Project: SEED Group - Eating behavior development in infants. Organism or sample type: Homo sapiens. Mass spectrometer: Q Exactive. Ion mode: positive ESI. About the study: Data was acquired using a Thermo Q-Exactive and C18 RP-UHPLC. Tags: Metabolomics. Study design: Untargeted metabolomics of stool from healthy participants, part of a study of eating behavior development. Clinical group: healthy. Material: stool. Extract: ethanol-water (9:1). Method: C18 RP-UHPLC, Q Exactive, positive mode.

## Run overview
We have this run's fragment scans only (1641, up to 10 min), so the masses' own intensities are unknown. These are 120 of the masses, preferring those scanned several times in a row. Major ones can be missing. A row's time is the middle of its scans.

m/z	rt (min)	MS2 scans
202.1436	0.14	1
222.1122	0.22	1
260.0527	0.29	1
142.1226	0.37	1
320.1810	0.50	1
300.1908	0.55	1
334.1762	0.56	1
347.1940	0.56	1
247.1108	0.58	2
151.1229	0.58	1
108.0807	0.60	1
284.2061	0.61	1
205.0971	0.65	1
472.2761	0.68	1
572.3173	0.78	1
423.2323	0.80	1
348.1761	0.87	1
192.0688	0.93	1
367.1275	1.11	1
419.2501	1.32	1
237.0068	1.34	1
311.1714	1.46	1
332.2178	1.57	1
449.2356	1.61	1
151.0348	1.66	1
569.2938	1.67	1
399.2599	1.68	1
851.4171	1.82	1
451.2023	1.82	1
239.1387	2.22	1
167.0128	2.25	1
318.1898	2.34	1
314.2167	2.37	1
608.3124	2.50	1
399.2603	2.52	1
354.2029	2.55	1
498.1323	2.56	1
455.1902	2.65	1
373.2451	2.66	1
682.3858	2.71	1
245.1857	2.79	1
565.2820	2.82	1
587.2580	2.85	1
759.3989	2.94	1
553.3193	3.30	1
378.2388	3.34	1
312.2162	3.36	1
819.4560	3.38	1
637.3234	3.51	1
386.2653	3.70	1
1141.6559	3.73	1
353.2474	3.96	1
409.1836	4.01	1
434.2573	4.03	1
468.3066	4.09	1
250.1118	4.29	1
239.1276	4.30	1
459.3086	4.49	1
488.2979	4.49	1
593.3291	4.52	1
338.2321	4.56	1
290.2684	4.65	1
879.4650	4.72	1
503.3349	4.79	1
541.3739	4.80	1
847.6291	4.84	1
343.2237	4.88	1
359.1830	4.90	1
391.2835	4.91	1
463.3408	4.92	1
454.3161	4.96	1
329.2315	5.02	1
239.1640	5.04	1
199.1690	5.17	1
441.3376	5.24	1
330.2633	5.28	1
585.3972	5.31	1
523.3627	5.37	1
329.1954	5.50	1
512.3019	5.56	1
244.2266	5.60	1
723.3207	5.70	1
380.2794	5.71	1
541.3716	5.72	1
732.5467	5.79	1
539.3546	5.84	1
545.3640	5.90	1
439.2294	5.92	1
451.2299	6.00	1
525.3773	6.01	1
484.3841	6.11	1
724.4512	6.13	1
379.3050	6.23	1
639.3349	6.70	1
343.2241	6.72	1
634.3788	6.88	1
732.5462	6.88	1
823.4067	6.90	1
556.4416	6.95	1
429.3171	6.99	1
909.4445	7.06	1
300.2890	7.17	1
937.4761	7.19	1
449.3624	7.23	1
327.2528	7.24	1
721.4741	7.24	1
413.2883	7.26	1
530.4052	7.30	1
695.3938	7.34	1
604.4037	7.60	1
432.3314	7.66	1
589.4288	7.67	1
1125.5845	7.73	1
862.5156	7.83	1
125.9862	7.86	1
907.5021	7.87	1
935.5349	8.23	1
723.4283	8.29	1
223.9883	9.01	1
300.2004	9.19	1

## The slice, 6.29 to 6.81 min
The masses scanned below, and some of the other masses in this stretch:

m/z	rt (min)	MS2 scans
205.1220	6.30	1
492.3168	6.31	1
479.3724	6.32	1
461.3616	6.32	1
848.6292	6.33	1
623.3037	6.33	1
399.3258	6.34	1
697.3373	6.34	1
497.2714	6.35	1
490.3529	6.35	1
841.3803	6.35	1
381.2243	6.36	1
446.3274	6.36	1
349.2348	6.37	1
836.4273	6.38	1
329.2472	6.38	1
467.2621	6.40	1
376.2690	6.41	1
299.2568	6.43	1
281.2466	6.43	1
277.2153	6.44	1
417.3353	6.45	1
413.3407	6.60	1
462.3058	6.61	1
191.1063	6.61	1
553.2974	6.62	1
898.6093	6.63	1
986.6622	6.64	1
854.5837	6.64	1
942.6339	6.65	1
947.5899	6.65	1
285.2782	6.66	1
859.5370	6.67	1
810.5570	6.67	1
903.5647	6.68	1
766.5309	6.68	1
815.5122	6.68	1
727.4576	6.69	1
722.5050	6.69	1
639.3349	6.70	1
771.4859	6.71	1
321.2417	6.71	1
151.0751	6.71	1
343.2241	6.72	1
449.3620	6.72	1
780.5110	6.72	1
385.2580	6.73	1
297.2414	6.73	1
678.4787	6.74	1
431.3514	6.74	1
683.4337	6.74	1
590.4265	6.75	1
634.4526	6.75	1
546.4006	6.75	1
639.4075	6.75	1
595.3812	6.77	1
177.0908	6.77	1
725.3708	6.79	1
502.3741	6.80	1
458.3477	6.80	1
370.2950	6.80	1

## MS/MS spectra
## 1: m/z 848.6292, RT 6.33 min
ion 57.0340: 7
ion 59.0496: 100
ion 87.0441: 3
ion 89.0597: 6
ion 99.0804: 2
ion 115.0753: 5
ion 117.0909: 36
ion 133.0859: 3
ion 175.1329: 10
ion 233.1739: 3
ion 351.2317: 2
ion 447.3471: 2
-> [M+NH4]+ of C42H86O15, probably CC(O)COC(C)COC(C)COC(C)COC(C)COC(C)COC(C)COC(C)COC(C)COC(C)COC(C)COC(C)COC(C)COC(C)CO. Confidence 0.78. Likely class: Organooxygen compounds.
Structure candidates for C42H86O15 [M+NH4]+, most likely first: CC(O)COC(C)COC(C)COC(C)COC(C)COC(C)COC(C)COC(C)COC(C)COC(C)COC(C)COC(C)COC(C)COC(C)CO 78% | not listed 22%
Annotated peaks: 57.0340 C3H5O+ | 59.0496 C3H7O+ | 89.0597 C4H9O2+ | 115.0753 C6H11O2+ | 117.0909 C6H13O2+ | 175.1329 C9H19O3+

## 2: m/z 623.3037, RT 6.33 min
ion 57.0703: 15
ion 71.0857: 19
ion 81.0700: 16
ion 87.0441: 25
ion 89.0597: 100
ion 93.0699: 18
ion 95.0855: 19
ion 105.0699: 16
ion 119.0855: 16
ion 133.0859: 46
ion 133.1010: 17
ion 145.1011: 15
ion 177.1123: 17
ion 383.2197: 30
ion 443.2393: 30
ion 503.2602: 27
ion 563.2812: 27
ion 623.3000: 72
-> Tentative formulas, best first: C30H48NaO12+ 0.21. Neutral losses: C2H4O2 to 563.2812, C6H12O6 to 443.2393. Small ions: 145.1011 C11H13+, 133.1010 C10H13+, 133.0859 C6H13O3+, 119.0855 C9H11+, 105.0699 C8H9+, 95.0855 C7H11+, 93.0699 C7H9+, 89.0597 C4H9O2+, 87.0441 C4H7O2+, 81.0700 C6H9+, 71.0857 C5H11+, 57.0703 C4H9+.

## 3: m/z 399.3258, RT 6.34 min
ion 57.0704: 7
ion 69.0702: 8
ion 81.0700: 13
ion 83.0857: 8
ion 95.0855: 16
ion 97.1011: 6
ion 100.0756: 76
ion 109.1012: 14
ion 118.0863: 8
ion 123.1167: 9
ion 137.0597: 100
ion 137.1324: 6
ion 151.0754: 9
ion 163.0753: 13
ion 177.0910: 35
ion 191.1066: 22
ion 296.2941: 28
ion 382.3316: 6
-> Likely formula C27H42O2 ([M+H]+, ion C27H43O2+). Confidence 0.70. Likely class: Prenol lipids. This scan alone may not settle the call.
Annotated peaks: 57.0704 C4H9+ | 69.0702 C5H9+ | 81.0700 C6H9+ | 83.0857 C6H11+ | 95.0855 C7H11+ | 97.1011 C7H13+ | 109.1012 C8H13+ | 123.1167 C9H15+ | 137.0597 C8H9O2+ | 137.1324 C10H17+ | 151.0754 C9H11O2+ | 163.0753 C10H11O2+ | 177.0910 C11H13O2+ | 191.1066 C12H15O2+

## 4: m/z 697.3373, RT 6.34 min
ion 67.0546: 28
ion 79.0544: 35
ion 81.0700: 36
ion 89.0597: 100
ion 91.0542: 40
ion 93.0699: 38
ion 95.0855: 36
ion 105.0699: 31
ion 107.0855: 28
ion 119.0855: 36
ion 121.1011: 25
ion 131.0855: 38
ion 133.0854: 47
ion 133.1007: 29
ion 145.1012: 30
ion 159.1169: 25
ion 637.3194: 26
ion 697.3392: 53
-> Tentative formulas, best first: C42H49O9+ 0.39; C30H53N2O16+ 0.23. Small ions: 159.1169 C12H15+, 145.1012 C11H13+, 133.1007 C10H13+, 131.0855 C10H11+, 121.1011 C9H13+, 119.0855 C9H11+, 107.0855 C8H11+, 105.0699 C8H9+, 95.0855 C7H11+, 93.0699 C7H9+, 91.0542 C7H7+, 89.0597 C4H9O2+, 81.0700 C6H9+, 79.0544 C6H7+, 67.0546 C5H7+.

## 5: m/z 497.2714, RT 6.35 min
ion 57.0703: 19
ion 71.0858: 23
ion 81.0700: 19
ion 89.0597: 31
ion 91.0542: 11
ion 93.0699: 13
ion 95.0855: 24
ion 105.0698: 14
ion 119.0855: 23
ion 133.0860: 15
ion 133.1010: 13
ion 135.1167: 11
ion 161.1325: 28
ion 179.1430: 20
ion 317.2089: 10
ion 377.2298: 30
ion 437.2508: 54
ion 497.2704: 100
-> Likely formula C24H42O9 ([M+Na]+, ion C24H42NaO9+). Confidence 0.80.
Annotated peaks: 57.0703 C4H9+ | 71.0858 C5H11+ | 81.0700 C6H9+ | 89.0597 C4H9O2+ | 91.0542 C7H7+ | 93.0699 C7H9+ | 95.0855 C7H11+ | 105.0698 C8H9+ | 119.0855 C9H11+ | 133.0860 C6H13O3+ | 133.1010 C10H13+ | 135.1167 C10H15+ | 161.1325 C12H17+ | 179.1430 C12H19O+ | 317.2089 C18H30NaO3+ | 377.2298 C20H34NaO5+ | 437.2508 C22H38NaO7+ (C2H4O2 lost) | 497.2704 C24H42NaO9+ (precursor)

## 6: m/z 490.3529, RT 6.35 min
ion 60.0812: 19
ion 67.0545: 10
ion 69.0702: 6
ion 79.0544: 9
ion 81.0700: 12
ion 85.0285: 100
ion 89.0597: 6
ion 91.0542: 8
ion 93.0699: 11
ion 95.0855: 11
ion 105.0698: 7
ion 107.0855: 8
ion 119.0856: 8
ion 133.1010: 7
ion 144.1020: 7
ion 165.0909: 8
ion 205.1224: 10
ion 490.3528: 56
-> Tentatively the lipid CAR 22:5;O (C29H47NO5, [M+H]+). Confidence 0.50.
Annotated peaks: 60.0812 C3H10N+ | 67.0545 C5H7+ | 69.0702 C5H9+ | 79.0544 C6H7+ | 81.0700 C6H9+ | 85.0285 C4H5O2+ | 91.0542 C7H7+ | 93.0699 C7H9+ | 95.0855 C7H11+ | 105.0698 C8H9+ | 107.0855 C8H11+ | 119.0856 C9H11+ | 133.1010 C10H13+ | 144.1020 C7H14NO2+ | 165.0909 C10H13O2+ | 205.1224 C13H17O2+ | 490.3528 C29H48NO5+ (precursor)

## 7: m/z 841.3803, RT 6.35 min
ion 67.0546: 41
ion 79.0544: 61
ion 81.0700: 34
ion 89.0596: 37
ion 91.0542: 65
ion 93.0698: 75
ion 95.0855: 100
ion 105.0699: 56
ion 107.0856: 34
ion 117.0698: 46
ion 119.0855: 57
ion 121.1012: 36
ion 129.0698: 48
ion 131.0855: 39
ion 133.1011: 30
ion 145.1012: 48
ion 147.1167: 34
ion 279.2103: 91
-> Small ions: 147.1167 C11H15+, 145.1012 C11H13+, 133.1011 C10H13+, 131.0855 C10H11+, 129.0698 C10H9+, 121.1012 C9H13+, 119.0855 C9H11+, 117.0698 C9H9+, 107.0856 C8H11+, 105.0699 C8H9+, 95.0855 C7H11+, 93.0698 C7H9+, 91.0542 C7H7+, 89.0596 C4H9O2+, 81.0700 C6H9+, 79.0544 C6H7+, 67.0546 C5H7+.

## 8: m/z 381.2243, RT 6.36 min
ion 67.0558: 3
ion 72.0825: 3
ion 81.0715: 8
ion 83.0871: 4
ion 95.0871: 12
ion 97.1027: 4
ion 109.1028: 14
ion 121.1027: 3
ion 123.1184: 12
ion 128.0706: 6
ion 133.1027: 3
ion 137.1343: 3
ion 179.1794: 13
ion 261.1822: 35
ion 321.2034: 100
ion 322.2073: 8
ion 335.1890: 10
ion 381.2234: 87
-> Likely formula C19H34O6 ([M+Na]+, ion C19H34NaO6+). This scan alone may not settle the call. Confidence 0.93.
Annotated peaks: 179.1794 C13H23+ | 261.1822 C15H26NaO2+ | 321.2034 C17H30NaO4+ (C2H4O2 lost) | 381.2234 C19H34NaO6+ (precursor)

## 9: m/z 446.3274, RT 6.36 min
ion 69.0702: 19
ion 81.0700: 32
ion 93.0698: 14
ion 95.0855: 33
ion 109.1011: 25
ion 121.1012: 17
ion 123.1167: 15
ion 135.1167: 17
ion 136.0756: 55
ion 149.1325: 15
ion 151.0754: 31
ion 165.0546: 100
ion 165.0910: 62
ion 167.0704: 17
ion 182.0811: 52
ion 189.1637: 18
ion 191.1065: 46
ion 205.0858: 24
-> Ion formula probably C27H44NO4+. Confidence 0.80.
Annotated peaks: 69.0702 C5H9+ | 81.0700 C6H9+ | 93.0698 C7H9+ | 95.0855 C7H11+ | 109.1011 C8H13+ | 121.1012 C9H13+ | 123.1167 C9H15+ | 135.1167 C10H15+ | 136.0756 C8H10NO+ | 149.1325 C11H17+ | 151.0754 C9H11O2+ | 165.0546 C9H9O3+ | 165.0910 C10H13O2+ | 167.0704 C9H11O3+ | 182.0811 C9H12NO3+ | 189.1637 C14H21+ | 191.1065 C12H15O2+ | 205.0858 C12H13O3+

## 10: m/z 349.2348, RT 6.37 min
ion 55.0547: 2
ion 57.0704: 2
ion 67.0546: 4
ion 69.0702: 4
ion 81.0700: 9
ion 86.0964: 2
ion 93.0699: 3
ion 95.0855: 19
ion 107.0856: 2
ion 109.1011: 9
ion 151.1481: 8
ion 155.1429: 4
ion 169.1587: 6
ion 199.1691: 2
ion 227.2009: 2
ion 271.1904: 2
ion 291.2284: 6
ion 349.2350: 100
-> Small ions: 169.1587 C11H21O+, 155.1429 C10H19O+, 151.1481 C11H19+, 109.1011 C8H13+, 107.0856 C8H11+, 95.0855 C7H11+, 93.0699 C7H9+, 86.0964 C5H12N+, 81.0700 C6H9+, 69.0702 C5H9+, 67.0546 C5H7+, 57.0704 C4H9+, 55.0547 C4H7+.

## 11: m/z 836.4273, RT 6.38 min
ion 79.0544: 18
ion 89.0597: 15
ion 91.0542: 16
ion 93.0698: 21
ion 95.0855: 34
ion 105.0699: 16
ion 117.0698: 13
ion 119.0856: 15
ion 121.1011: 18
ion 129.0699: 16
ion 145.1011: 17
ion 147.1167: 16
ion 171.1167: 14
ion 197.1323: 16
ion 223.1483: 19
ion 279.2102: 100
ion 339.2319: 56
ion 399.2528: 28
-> Small ions: 171.1167 C13H15+, 147.1167 C11H15+, 145.1011 C11H13+, 129.0699 C10H9+, 121.1011 C9H13+, 119.0856 C9H11+, 117.0698 C9H9+, 105.0699 C8H9+, 95.0855 C7H11+, 93.0698 C7H9+, 91.0542 C7H7+, 89.0597 C4H9O2+, 79.0544 C6H7+.

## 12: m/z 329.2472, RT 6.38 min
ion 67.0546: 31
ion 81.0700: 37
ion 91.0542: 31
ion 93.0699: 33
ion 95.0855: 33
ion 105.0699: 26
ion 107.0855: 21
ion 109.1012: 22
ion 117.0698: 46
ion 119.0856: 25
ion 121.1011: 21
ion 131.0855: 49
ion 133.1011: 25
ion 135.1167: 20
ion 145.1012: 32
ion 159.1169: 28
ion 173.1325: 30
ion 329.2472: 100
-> Ion formula C22H33O2+; adduct and structure open. Confidence 1.00.
Annotated peaks: 67.0546 C5H7+ | 81.0700 C6H9+ | 91.0542 C7H7+ | 93.0699 C7H9+ | 95.0855 C7H11+ | 105.0699 C8H9+ | 107.0855 C8H11+ | 109.1012 C8H13+ | 117.0698 C9H9+ | 119.0856 C9H11+ | 121.1011 C9H13+ | 131.0855 C10H11+ | 133.1011 C10H13+ | 135.1167 C10H15+ | 145.1012 C11H13+ | 159.1169 C12H15+ | 173.1325 C13H17+ | 329.2472 C22H33O2+ (precursor)

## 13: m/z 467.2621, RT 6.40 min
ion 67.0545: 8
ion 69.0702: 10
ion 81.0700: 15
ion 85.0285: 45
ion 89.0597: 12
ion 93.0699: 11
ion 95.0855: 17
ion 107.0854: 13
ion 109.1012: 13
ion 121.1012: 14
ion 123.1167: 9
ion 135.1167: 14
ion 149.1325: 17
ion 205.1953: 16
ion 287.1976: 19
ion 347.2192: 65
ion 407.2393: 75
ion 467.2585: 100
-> Neutral losses: C6H12O6 to 287.1976. Small ions: 149.1325 C11H17+, 135.1167 C10H15+, 123.1167 C9H15+, 121.1012 C9H13+, 109.1012 C8H13+, 107.0854 C8H11+, 95.0855 C7H11+, 93.0699 C7H9+, 89.0597 C4H9O2+, 85.0285 C4H5O2+, 81.0700 C6H9+, 69.0702 C5H9+, 67.0545 C5H7+.

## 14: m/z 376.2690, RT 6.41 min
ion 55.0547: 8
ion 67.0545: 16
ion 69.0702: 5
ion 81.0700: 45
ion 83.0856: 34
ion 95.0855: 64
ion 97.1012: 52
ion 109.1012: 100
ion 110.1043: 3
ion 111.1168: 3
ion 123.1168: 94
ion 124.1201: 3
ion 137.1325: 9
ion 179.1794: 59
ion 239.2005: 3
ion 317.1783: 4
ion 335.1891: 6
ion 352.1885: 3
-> Appears at about the same time as scan 8, and the two masses fit one molecule, C19H34O6, as [M+Na]+ there and [M+NH4]+ here. So this ion is probably C19H38NO6+.
Structure candidates for C19H34O6 [M+NH4]+, most likely first: (8,10-diacetyloxy-5,7,9-trimethyldecyl) acetate, CC(=O)OCCCCC(C)CC(C)C(OC(C)=O)C(C)COC(C)=O 8% | 2,2-bis(acetyloxymethyl)undecyl acetate, CCCCCCCCCC(COC(C)=O)(COC(C)=O)COC(C)=O 6% | CCCCCCCCCCC(OC(C)=O)C(COC(C)=O)OC(C)=O (in silico) 3% | not listed 83%
Annotated peaks: 55.0547 C4H7+ | 67.0545 C5H7+ | 69.0702 C5H9+ | 81.0700 C6H9+ | 83.0856 C6H11+ | 95.0855 C7H11+ | 97.1012 C7H13+ | 109.1012 C8H13+ | 123.1168 C9H15+ | 137.1325 C10H17+ | 179.1794 C13H23+

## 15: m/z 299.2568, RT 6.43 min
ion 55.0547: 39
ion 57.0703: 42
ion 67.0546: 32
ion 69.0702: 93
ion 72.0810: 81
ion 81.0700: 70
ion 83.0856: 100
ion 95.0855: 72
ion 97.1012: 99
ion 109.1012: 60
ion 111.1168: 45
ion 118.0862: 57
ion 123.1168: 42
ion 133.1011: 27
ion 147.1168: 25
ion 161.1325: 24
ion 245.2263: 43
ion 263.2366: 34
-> Ion formula C18H35O3+; adduct and structure open. Confidence 1.00.
Annotated peaks: 55.0547 C4H7+ | 57.0703 C4H9+ | 67.0546 C5H7+ | 69.0702 C5H9+ | 81.0700 C6H9+ | 83.0856 C6H11+ | 95.0855 C7H11+ | 97.1012 C7H13+ | 109.1012 C8H13+ | 111.1168 C8H15+ | 123.1168 C9H15+ | 133.1011 C10H13+ | 147.1168 C11H15+ | 161.1325 C12H17+ | 245.2263 C18H29+ (3 H2O lost) | 263.2366 C18H31O+ (2 H2O lost)

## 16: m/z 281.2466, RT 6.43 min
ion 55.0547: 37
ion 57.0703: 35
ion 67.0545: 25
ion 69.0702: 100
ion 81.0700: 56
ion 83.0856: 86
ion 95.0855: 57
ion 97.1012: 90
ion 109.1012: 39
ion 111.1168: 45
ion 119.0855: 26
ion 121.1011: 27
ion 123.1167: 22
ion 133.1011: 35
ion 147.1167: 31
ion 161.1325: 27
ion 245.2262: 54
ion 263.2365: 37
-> Ion formula C18H33O2+; adduct and structure open. Confidence 1.00.
Annotated peaks: 55.0547 C4H7+ | 57.0703 C4H9+ | 67.0545 C5H7+ | 69.0702 C5H9+ | 81.0700 C6H9+ | 83.0856 C6H11+ | 95.0855 C7H11+ | 97.1012 C7H13+ | 109.1012 C8H13+ | 111.1168 C8H15+ | 119.0855 C9H11+ | 121.1011 C9H13+ | 123.1167 C9H15+ | 133.1011 C10H13+ | 147.1167 C11H15+ | 245.2262 C18H29+ (2 H2O lost) | 263.2365 C18H31O+ (H2O lost)

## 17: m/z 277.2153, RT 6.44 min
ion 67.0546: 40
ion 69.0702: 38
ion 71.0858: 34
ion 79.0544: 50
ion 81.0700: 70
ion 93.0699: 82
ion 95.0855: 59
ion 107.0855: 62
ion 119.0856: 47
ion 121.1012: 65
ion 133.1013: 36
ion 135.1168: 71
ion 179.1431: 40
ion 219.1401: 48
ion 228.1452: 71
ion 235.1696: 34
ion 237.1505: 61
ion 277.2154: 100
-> Ion formula C18H29O2+; adduct and structure open. Confidence 1.00.
Annotated peaks: 67.0546 C5H7+ | 69.0702 C5H9+ | 71.0858 C5H11+ | 79.0544 C6H7+ | 81.0700 C6H9+ | 93.0699 C7H9+ | 95.0855 C7H11+ | 107.0855 C8H11+ | 119.0856 C9H11+ | 121.1012 C9H13+ | 133.1013 C10H13+ | 135.1168 C10H15+ | 179.1431 C12H19O+ (C6H10O lost) | 235.1696 C15H23O2+ (C3H6 lost) | 277.2154 C18H29O2+ (precursor)

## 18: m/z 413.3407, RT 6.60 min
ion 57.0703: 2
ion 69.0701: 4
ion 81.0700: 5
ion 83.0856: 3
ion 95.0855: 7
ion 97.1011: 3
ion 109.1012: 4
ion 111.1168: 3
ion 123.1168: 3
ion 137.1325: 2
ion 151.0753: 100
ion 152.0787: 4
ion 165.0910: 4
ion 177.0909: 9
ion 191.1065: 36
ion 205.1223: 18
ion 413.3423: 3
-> [M+H]+ of C28H44O2; a weak lead is CC(C)=CCCC(C)CCCC(C)=CCCC1(C)CCc2cc(O)c(C)c(C)c2O1 or something close to it. Confidence 0.51. Likely class: Prenol lipids.
Structure candidates for C28H44O2 [M+H]+, most likely first: CC(C)=CCCC(C)CCCC(C)=CCCC1(C)CCc2cc(O)c(C)c(C)c2O1 31% | CC(=CCCC1(C)CCc2c(C)c(O)cc(C)c2O1)CCC=C(C)CCCC(C)C 18% | C=CC(C(C)CCC=C(C)CCCC(C)C)C1(C)CCc2c(C)c(O)cc(C)c2O1 4% | not listed 47%
Annotated peaks: 81.0700 C6H9+ | 95.0855 C7H11+ | 109.1012 C8H13+ | 151.0753 C9H11O2+ | 177.0909 C11H13O2+ | 191.1065 C12H15O2+ | 205.1223 C13H17O2+ | 413.3423 C28H45O2+ (precursor)

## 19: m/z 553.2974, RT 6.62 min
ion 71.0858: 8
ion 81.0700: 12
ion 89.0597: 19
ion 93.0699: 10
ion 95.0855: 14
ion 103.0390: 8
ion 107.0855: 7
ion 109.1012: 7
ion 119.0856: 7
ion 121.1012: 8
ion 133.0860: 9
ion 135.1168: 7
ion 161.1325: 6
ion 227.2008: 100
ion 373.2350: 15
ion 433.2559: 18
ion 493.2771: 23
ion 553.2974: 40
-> Tentative formulas, best first: C27H46NaO10+ 0.23. Neutral losses: C2H4O2 to 493.2771, C6H12O6 to 373.2350. Small ions: 161.1325 C12H17+, 135.1168 C10H15+, 133.0860 C6H13O3+, 121.1012 C9H13+, 119.0856 C9H11+, 109.1012 C8H13+, 107.0855 C8H11+, 103.0390 C4H7O3+, 95.0855 C7H11+, 93.0699 C7H9+, 89.0597 C4H9O2+, 81.0700 C6H9+, 71.0858 C5H11+.

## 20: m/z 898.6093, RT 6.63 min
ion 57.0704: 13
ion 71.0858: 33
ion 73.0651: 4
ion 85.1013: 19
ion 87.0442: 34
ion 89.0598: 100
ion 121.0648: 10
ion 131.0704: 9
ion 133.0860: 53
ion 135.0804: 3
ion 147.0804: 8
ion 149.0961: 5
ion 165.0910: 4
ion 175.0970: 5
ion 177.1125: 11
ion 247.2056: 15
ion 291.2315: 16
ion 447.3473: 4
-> [M+NH4]+ of C45H84O16; a weak lead is CCCCCCCCCc1ccc(OCCOCCOCCOCCOCCOCCOCCOCCOCCOCCOCCOCCOCCOCCOCCO)cc1 or something close to it. Confidence 0.52.
Structure candidates for C45H84O16 [M+NH4]+, most likely first: CCCCCCCCCc1ccc(OCCOCCOCCOCCOCCOCCOCCOCCOCCOCCOCCOCCOCCOCCOCCO)cc1 39% | CCC(C)CCC(CC)c1ccc(OCCOCCOCCOCCOCCOCCOCCOCCOCCOCCOCCOCCOCCOCCOCCO)cc1 4% | not listed 57%
Annotated peaks: 57.0704 C4H9+ | 71.0858 C5H11+ | 73.0651 C4H9O+ | 85.1013 C6H13+ | 87.0442 C4H7O2+ | 89.0598 C4H9O2+ | 121.0648 C8H9O+ | 131.0704 C6H11O3+ | 133.0860 C6H13O3+ | 147.0804 C10H11O+ | 149.0961 C10H13O+ | 175.0970 C8H15O4+ | 177.1125 C8H17O4+ | 247.2056 C17H27O+ | 291.2315 C19H31O2+

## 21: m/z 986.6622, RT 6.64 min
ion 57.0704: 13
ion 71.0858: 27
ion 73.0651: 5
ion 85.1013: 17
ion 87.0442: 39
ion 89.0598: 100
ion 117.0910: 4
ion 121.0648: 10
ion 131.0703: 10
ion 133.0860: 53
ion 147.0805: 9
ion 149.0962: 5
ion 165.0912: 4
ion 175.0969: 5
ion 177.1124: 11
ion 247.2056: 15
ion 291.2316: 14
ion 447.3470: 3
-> [M+NH4]+ of C49H92O18; a weak lead is CCCCCCCCCc1ccc(OCCOCCOCCOCCOCCOCCOCCOCCOCCOCCOCCOCCOCCOCCOCCOCCOCCO)cc1 or something close to it. Confidence 0.52.
Structure candidates for C49H92O18 [M+NH4]+, most likely first: CCCCCCCCCc1ccc(OCCOCCOCCOCCOCCOCCOCCOCCOCCOCCOCCOCCOCCOCCOCCOCCOCCO)cc1 37% | CCCCCCC(C)(C)c1ccc(OCCOCCOCCOCCOCCOCCOCCOCCOCCOCCOCCOCCOCCOCCOCCOCCOCCO)cc1 8% | CCCCCC(C)(CC)c1ccc(OCCOCCOCCOCCOCCOCCOCCOCCOCCOCCOCCOCCOCCOCCOCCOCCOCCO)cc1 7% | not listed 48%
Annotated peaks: 57.0704 C4H9+ | 71.0858 C5H11+ | 73.0651 C4H9O+ | 85.1013 C6H13+ | 87.0442 C4H7O2+ | 89.0598 C4H9O2+ | 121.0648 C8H9O+ | 131.0703 C6H11O3+ | 133.0860 C6H13O3+ | 147.0805 C10H11O+ | 149.0962 C10H13O+ | 165.0912 C10H13O2+ | 175.0969 C8H15O4+ | 177.1124 C8H17O4+ | 247.2056 C17H27O+ | 291.2316 C19H31O2+

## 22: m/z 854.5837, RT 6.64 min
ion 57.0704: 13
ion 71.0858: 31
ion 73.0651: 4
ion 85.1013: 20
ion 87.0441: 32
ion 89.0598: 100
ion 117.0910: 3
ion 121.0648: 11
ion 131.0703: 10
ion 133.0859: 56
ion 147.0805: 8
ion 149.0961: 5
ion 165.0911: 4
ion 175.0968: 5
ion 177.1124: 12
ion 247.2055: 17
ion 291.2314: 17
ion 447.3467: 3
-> [M+NH4]+ of C43H80O15; a weak lead is CCCCCCCCCc1ccc(OCCOCCOCCOCCOCCOCCOCCOCCOCCOCCOCCOCCOCCOCCO)cc1 or something close to it. Confidence 0.52.
Structure candidates for C43H80O15 [M+NH4]+, most likely first: CCCCCCCCCc1ccc(OCCOCCOCCOCCOCCOCCOCCOCCOCCOCCOCCOCCOCCOCCO)cc1 33% | CCC(C)CCC(CC)c1ccc(OCCOCCOCCOCCOCCOCCOCCOCCOCCOCCOCCOCCOCCOCCO)cc1 6% | CCCCCCC(C)(C)c1ccc(OCCOCCOCCOCCOCCOCCOCCOCCOCCOCCOCCOCCOCCOCCO)cc1 4% | not listed 57%
Annotated peaks: 57.0704 C4H9+ | 71.0858 C5H11+ | 73.0651 C4H9O+ | 85.1013 C6H13+ | 87.0441 C4H7O2+ | 89.0598 C4H9O2+ | 121.0648 C8H9O+ | 131.0703 C6H11O3+ | 133.0859 C6H13O3+ | 147.0805 C10H11O+ | 149.0961 C10H13O+ | 165.0911 C10H13O2+ | 175.0968 C8H15O4+ | 177.1124 C8H17O4+ | 247.2055 C17H27O+ | 291.2314 C19H31O2+

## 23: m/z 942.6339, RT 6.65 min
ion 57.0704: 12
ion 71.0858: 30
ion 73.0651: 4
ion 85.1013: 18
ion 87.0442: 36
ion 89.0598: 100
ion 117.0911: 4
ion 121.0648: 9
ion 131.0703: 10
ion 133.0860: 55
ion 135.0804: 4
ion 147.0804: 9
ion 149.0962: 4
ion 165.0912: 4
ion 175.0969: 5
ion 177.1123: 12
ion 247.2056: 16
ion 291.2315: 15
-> [M+NH4]+ of C47H88O17; a weak lead is CCCCCCCCCc1ccc(OCCOCCOCCOCCOCCOCCOCCOCCOCCOCCOCCOCCOCCOCCOCCOCCO)cc1 or something close to it. Confidence 0.52.
Structure candidates for C47H88O17 [M+NH4]+, most likely first: CCCCCCCCCc1ccc(OCCOCCOCCOCCOCCOCCOCCOCCOCCOCCOCCOCCOCCOCCOCCOCCO)cc1 37% | CCCCCCC(C)(C)c1ccc(OCCOCCOCCOCCOCCOCCOCCOCCOCCOCCOCCOCCOCCOCCOCCOCCO)cc1 7% | CCCCCC(C)(CC)c1ccc(OCCOCCOCCOCCOCCOCCOCCOCCOCCOCCOCCOCCOCCOCCOCCOCCO)cc1 6% | CCCC(C)(CC(C)C)c1ccc(OCCOCCOCCOCCOCCOCCOCCOCCOCCOCCOCCOCCOCCOCCOCCOCCO)cc1 6% | not listed 44%
Annotated peaks: 57.0704 C4H9+ | 71.0858 C5H11+ | 73.0651 C4H9O+ | 85.1013 C6H13+ | 87.0442 C4H7O2+ | 89.0598 C4H9O2+ | 121.0648 C8H9O+ | 131.0703 C6H11O3+ | 133.0860 C6H13O3+ | 147.0804 C10H11O+ | 149.0962 C10H13O+ | 175.0969 C8H15O4+ | 177.1123 C8H17O4+ | 247.2056 C17H27O+ | 291.2315 C19H31O2+

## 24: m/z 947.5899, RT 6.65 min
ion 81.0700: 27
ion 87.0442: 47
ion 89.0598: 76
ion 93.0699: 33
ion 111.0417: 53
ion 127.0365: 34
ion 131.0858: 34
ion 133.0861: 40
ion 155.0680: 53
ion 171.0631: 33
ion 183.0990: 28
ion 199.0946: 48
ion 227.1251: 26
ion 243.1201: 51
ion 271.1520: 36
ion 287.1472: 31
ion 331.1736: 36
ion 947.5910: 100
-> Elutes with scan 23, and the two masses fit one molecule, C47H88O17, as [M+NH4]+ there and [M+Na]+ here. [M+Na]+ of C47H88O17; a weak lead is CCCCCCCCCc1ccc(OCCOCCOCCOCCOCCOCCOCCOCCOCCOCCOCCOCCOCCOCCOCCOCCO)cc1 or something close to it. Another ion of the same compound would help confirm this. Confidence 0.52.
Annotated peaks: 81.0700 C6H9+ | 87.0442 C4H7O2+ | 89.0598 C4H9O2+ | 93.0699 C7H9+ | 111.0417 C4H8NaO2+ | 127.0365 C4H8NaO3+ | 131.0858 C10H11+ | 133.0861 C6H13O3+ | 155.0680 C6H12NaO3+ | 171.0631 C6H12NaO4+ | 183.0990 C8H16NaO3+ | 199.0946 C8H16NaO4+ | 227.1251 C10H20NaO4+ | 243.1201 C10H20NaO5+ | 271.1520 C12H24NaO5+ | 287.1472 C12H24NaO6+ | 947.5910 C47H88NaO17+ (precursor)

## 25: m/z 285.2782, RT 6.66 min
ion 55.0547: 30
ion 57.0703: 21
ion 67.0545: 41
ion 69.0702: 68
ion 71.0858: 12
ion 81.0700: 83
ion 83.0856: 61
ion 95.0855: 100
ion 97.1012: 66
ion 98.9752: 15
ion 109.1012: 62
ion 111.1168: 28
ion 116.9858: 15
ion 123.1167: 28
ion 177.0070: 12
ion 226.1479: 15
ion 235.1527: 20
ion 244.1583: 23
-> Ion formula C18H37O2+; adduct and structure open. Confidence 1.00. Likely class: Fatty Acyls.
Annotated peaks: 55.0547 C4H7+ | 57.0703 C4H9+ | 67.0545 C5H7+ | 69.0702 C5H9+ | 71.0858 C5H11+ | 81.0700 C6H9+ | 83.0856 C6H11+ | 95.0855 C7H11+ | 97.1012 C7H13+ | 109.1012 C8H13+ | 111.1168 C8H15+ | 123.1167 C9H15+

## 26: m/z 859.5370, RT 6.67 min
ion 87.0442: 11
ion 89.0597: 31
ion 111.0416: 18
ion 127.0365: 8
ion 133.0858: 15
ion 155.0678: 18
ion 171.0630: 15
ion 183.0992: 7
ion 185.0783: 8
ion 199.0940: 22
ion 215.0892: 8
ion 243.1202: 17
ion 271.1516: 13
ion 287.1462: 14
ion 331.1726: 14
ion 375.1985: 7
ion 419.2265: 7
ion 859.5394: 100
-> Comes out with scan 22, and the two masses fit one molecule, C43H80O15, as [M+NH4]+ there and [M+Na]+ here. So this ion is probably C43H80NaO15+.
Structure candidates for C43H80O15 [M+Na]+, most likely first: CCCCCCCCCc1ccc(OCCOCCOCCOCCOCCOCCOCCOCCOCCOCCOCCOCCOCCOCCO)cc1 23% | not listed 77%
Annotated peaks: 87.0442 C4H7O2+ | 89.0597 C4H9O2+ | 111.0416 C4H8NaO2+ | 127.0365 C4H8NaO3+ | 133.0858 C6H13O3+ | 155.0678 C6H12NaO3+ | 171.0630 C6H12NaO4+ | 183.0992 C8H16NaO3+ | 185.0783 C7H14NaO4+ | 199.0940 C8H16NaO4+ | 215.0892 C8H16NaO5+ | 243.1202 C10H20NaO5+ | 271.1516 C12H24NaO5+ | 287.1462 C12H24NaO6+ | 331.1726 C14H28NaO7+ | 375.1985 C16H32NaO8+ | 859.5394 C43H80NaO15+ (precursor)

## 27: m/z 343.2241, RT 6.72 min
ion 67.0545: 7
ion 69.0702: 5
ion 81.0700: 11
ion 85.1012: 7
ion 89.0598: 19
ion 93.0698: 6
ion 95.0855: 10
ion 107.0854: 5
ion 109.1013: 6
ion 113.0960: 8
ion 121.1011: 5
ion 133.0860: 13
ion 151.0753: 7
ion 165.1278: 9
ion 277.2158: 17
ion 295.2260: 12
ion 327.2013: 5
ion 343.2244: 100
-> Likely formula C20H32O3 ([M+Na]+, ion C20H32NaO3+). Confidence 0.99.
Annotated peaks: 67.0545 C5H7+ | 69.0702 C5H9+ | 81.0700 C6H9+ | 85.1012 C6H13+ | 93.0698 C7H9+ | 95.0855 C7H11+ | 107.0854 C8H11+ | 109.1013 C8H13+ | 113.0960 C7H13O+ | 121.1011 C9H13+ | 151.0753 C9H11O2+ | 165.1278 C11H17O+ | 277.2158 C18H29O2+ (C2H3NaO lost) | 295.2260 C18H31O3+ (C2HNa lost) | 343.2244 C20H32NaO3+ (precursor)

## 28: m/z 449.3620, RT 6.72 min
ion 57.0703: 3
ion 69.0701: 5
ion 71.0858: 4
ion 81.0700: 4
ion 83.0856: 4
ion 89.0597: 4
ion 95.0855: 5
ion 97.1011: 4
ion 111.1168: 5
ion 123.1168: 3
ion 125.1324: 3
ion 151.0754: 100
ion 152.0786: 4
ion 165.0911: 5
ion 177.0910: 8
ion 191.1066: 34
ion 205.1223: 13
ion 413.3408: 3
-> Likely formula C28H48O4 ([M+H]+, ion C28H49O4+). Confidence 0.94. Likely class: Prenol lipids.
Annotated peaks: 69.0701 C5H9+ | 81.0700 C6H9+ | 83.0856 C6H11+ | 95.0855 C7H11+ | 111.1168 C8H15+ | 151.0754 C9H11O2+ | 165.0911 C10H13O2+ | 177.0910 C11H13O2+ | 191.1066 C12H15O2+ | 205.1223 C13H17O2+

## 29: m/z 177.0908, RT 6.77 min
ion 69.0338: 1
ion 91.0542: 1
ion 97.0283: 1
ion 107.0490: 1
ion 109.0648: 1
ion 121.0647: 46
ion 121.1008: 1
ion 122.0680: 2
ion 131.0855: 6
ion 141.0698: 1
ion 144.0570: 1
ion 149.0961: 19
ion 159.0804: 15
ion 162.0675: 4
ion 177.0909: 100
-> Ion formula C11H13O2+; adduct and structure open. Confidence 0.99.
Annotated peaks: 121.0647 C8H9O+ (C3H4O lost) | 131.0855 C10H11+ (CH2O2 lost) | 149.0961 C10H13O+ (CO lost) | 159.0804 C11H11O+ (H2O lost) | 177.0909 C11H13O2+ (precursor)

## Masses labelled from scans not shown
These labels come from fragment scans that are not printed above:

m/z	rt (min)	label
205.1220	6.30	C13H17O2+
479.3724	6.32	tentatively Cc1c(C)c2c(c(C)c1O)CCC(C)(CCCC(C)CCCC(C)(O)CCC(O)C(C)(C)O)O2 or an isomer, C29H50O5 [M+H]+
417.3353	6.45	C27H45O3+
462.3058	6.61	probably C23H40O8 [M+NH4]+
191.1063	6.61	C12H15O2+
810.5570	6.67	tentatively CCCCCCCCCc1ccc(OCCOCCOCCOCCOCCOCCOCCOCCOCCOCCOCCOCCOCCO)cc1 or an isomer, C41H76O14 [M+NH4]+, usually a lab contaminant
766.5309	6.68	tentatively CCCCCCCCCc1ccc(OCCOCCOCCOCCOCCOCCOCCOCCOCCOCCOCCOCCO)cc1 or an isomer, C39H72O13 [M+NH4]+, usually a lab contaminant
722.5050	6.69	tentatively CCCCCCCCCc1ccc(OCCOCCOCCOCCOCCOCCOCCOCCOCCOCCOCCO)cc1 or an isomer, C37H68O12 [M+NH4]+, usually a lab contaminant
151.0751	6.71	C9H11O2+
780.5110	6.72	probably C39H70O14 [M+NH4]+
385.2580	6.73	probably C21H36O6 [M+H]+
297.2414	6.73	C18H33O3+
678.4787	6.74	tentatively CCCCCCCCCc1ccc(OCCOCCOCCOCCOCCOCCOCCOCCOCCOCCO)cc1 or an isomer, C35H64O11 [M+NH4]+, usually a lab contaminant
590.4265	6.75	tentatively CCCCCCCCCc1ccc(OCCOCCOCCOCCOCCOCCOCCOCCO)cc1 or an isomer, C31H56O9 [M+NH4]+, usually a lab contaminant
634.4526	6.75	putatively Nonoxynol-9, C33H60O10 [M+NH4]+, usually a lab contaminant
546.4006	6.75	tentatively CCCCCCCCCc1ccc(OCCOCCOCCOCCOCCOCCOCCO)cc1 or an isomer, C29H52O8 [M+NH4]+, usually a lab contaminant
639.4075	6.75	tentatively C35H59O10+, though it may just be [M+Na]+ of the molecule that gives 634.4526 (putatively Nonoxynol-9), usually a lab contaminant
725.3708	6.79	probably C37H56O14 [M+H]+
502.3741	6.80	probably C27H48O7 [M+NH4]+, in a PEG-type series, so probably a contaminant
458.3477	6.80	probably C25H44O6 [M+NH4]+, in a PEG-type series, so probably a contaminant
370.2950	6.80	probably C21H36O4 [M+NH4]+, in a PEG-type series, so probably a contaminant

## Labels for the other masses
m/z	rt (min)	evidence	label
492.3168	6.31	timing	probably [M+NH4]+ of the molecule that gives 497.2714 (C24H42O9)
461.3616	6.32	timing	probably [M+H-H2O]+ of the molecule that gives 479.3724 (C29H50O5)
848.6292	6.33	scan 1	likely CC(O)COC(C)COC(C)COC(C)COC(C)COC(C)COC(C)COC(C)COC(C)COC(C)COC(C)COC(C)COC(C)COC(C)CO, C42H86O15 [M+NH4]+, usually a lab contaminant
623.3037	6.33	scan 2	unknown
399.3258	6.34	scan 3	probably C27H42O2 [M+H]+
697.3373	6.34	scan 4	unknown
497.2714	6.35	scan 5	probably C24H42O9 [M+Na]+
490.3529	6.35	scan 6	tentatively CAR 22:5;O, C29H47NO5 [M+H]+
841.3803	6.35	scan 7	unknown
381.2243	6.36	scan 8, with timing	probably [M+Na]+ of the molecule that gives 376.2690 (C19H34O6)
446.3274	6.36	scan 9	tentatively C27H44NO4+
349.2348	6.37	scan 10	unknown
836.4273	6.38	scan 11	unknown
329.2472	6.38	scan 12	C22H33O2+
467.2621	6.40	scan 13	unknown
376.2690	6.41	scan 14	probably C19H34O6 [M+NH4]+
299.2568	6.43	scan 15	C18H35O3+
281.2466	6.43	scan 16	C18H33O2+
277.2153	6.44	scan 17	C18H29O2+
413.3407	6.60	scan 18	tentatively CC(C)=CCCC(C)CCCC(C)=CCCC1(C)CCc2cc(O)c(C)c(C)c2O1 or an isomer, C28H44O2 [M+H]+
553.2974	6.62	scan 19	unknown
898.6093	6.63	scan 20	tentatively CCCCCCCCCc1ccc(OCCOCCOCCOCCOCCOCCOCCOCCOCCOCCOCCOCCOCCOCCOCCO)cc1 or an isomer, C45H84O16 [M+NH4]+, usually a lab contaminant
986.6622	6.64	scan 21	tentatively CCCCCCCCCc1ccc(OCCOCCOCCOCCOCCOCCOCCOCCOCCOCCOCCOCCOCCOCCOCCOCCOCCO)cc1 or an isomer, C49H92O18 [M+NH4]+, usually a lab contaminant
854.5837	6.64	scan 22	tentatively CCCCCCCCCc1ccc(OCCOCCOCCOCCOCCOCCOCCOCCOCCOCCOCCOCCOCCOCCO)cc1 or an isomer, C43H80O15 [M+NH4]+, usually a lab contaminant
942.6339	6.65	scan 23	tentatively CCCCCCCCCc1ccc(OCCOCCOCCOCCOCCOCCOCCOCCOCCOCCOCCOCCOCCOCCOCCOCCO)cc1 or an isomer, C47H88O17 [M+NH4]+, usually a lab contaminant
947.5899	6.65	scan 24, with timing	probably [M+Na]+ of the molecule that gives 942.6339 (C47H88O17), usually a lab contaminant
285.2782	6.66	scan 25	C18H37O2+
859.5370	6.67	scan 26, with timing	probably [M+Na]+ of the molecule that gives 854.5837 (C43H80O15), usually a lab contaminant
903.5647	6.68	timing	probably [M+Na]+ of the molecule that gives 898.6093 (C45H84O16), usually a lab contaminant
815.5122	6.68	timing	probably [M+Na]+ of the molecule that gives 810.5570 (C41H76O14), usually a lab contaminant
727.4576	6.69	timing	probably [M+Na]+ of the molecule that gives 722.5050 (C37H68O12), usually a lab contaminant
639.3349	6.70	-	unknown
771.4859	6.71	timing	probably [M+Na]+ of the molecule that gives 766.5309 (C39H72O13), usually a lab contaminant
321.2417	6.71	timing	probably [M+H]+ of the molecule that gives 343.2241 (C20H32O3)
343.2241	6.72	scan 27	probably C20H32O3 [M+Na]+
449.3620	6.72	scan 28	probably C28H48O4 [M+H]+
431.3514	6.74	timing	probably [M+H-H2O]+ of the molecule that gives 449.3620 (C28H48O4)
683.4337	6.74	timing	probably [M+Na]+ of the molecule that gives 678.4787 (C35H64O11), usually a lab contaminant
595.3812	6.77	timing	probably [M+Na]+ of the molecule that gives 590.4265 (tentatively CCCCCCCCCc1ccc(OCCOCCOCCOCCOCCOCCOCCOCCO)cc1 or an isomer), usually a lab contaminant
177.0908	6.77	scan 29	C11H13O2+

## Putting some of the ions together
- At 6.32 min, 2 masses probably come from one molecule, tentatively Cc1c(C)c2c(c(C)c1O)CCC(C)(CCCC(C)CCCC(C)(O)CCC(O)C(C)(C)O)O2 or an isomer (C29H50O5): 479.3724 [M+H]+ and 461.3616 [M+H-H2O]+.
- At 6.35 min, 2 masses probably come from one molecule, C24H42O9: 497.2714 [M+Na]+ and 492.3168 [M+NH4]+.
- At 6.41 min, 2 masses probably come from one molecule, C19H34O6: 376.2690 [M+NH4]+ and 381.2243 [M+Na]+.
- At 6.63 min, 2 masses probably come from one molecule, tentatively CCCCCCCCCc1ccc(OCCOCCOCCOCCOCCOCCOCCOCCOCCOCCOCCOCCOCCOCCOCCO)cc1 or an isomer (C45H84O16), usually a lab contaminant: 898.6093 [M+NH4]+ and 903.5647 [M+Na]+.
- At 6.64 min, 2 masses probably come from one molecule, tentatively CCCCCCCCCc1ccc(OCCOCCOCCOCCOCCOCCOCCOCCOCCOCCOCCOCCOCCOCCO)cc1 or an isomer (C43H80O15), usually a lab contaminant: 854.5837 [M+NH4]+ and 859.5370 [M+Na]+.
- At 6.65 min, 2 masses probably come from one molecule, tentatively CCCCCCCCCc1ccc(OCCOCCOCCOCCOCCOCCOCCOCCOCCOCCOCCOCCOCCOCCOCCOCCO)cc1 or an isomer (C47H88O17), usually a lab contaminant: 942.6339 [M+NH4]+ and 947.5899 [M+Na]+.
- At 6.67 min, 2 masses probably come from one molecule, tentatively CCCCCCCCCc1ccc(OCCOCCOCCOCCOCCOCCOCCOCCOCCOCCOCCOCCOCCO)cc1 or an isomer (C41H76O14), usually a lab contaminant: 810.5570 [M+NH4]+ and 815.5122 [M+Na]+.
- At 6.68 min, 2 masses probably come from one molecule, tentatively CCCCCCCCCc1ccc(OCCOCCOCCOCCOCCOCCOCCOCCOCCOCCOCCOCCO)cc1 or an isomer (C39H72O13), usually a lab contaminant: 766.5309 [M+NH4]+ and 771.4859 [M+Na]+.
- At 6.69 min, 2 masses probably come from one molecule, tentatively CCCCCCCCCc1ccc(OCCOCCOCCOCCOCCOCCOCCOCCOCCOCCOCCO)cc1 or an isomer (C37H68O12), usually a lab contaminant: 722.5050 [M+NH4]+ and 727.4576 [M+Na]+.
- At 6.72 min, 2 masses probably come from one molecule, C20H32O3: 343.2241 [M+Na]+ and 321.2417 [M+H]+.
- At 6.72 min, 2 masses probably come from one molecule, C28H48O4: 449.3620 [M+H]+ and 431.3514 [M+H-H2O]+.
- At 6.74 min, 2 masses probably come from one molecule, tentatively CCCCCCCCCc1ccc(OCCOCCOCCOCCOCCOCCOCCOCCOCCOCCO)cc1 or an isomer (C35H64O11), usually a lab contaminant: 678.4787 [M+NH4]+ and 683.4337 [M+Na]+.
- At 6.75 min, 2 masses probably come from one molecule, tentatively CCCCCCCCCc1ccc(OCCOCCOCCOCCOCCOCCOCCOCCO)cc1 or an isomer (C31H56O9), usually a lab contaminant: 590.4265 [M+NH4]+ and 595.3812 [M+Na]+.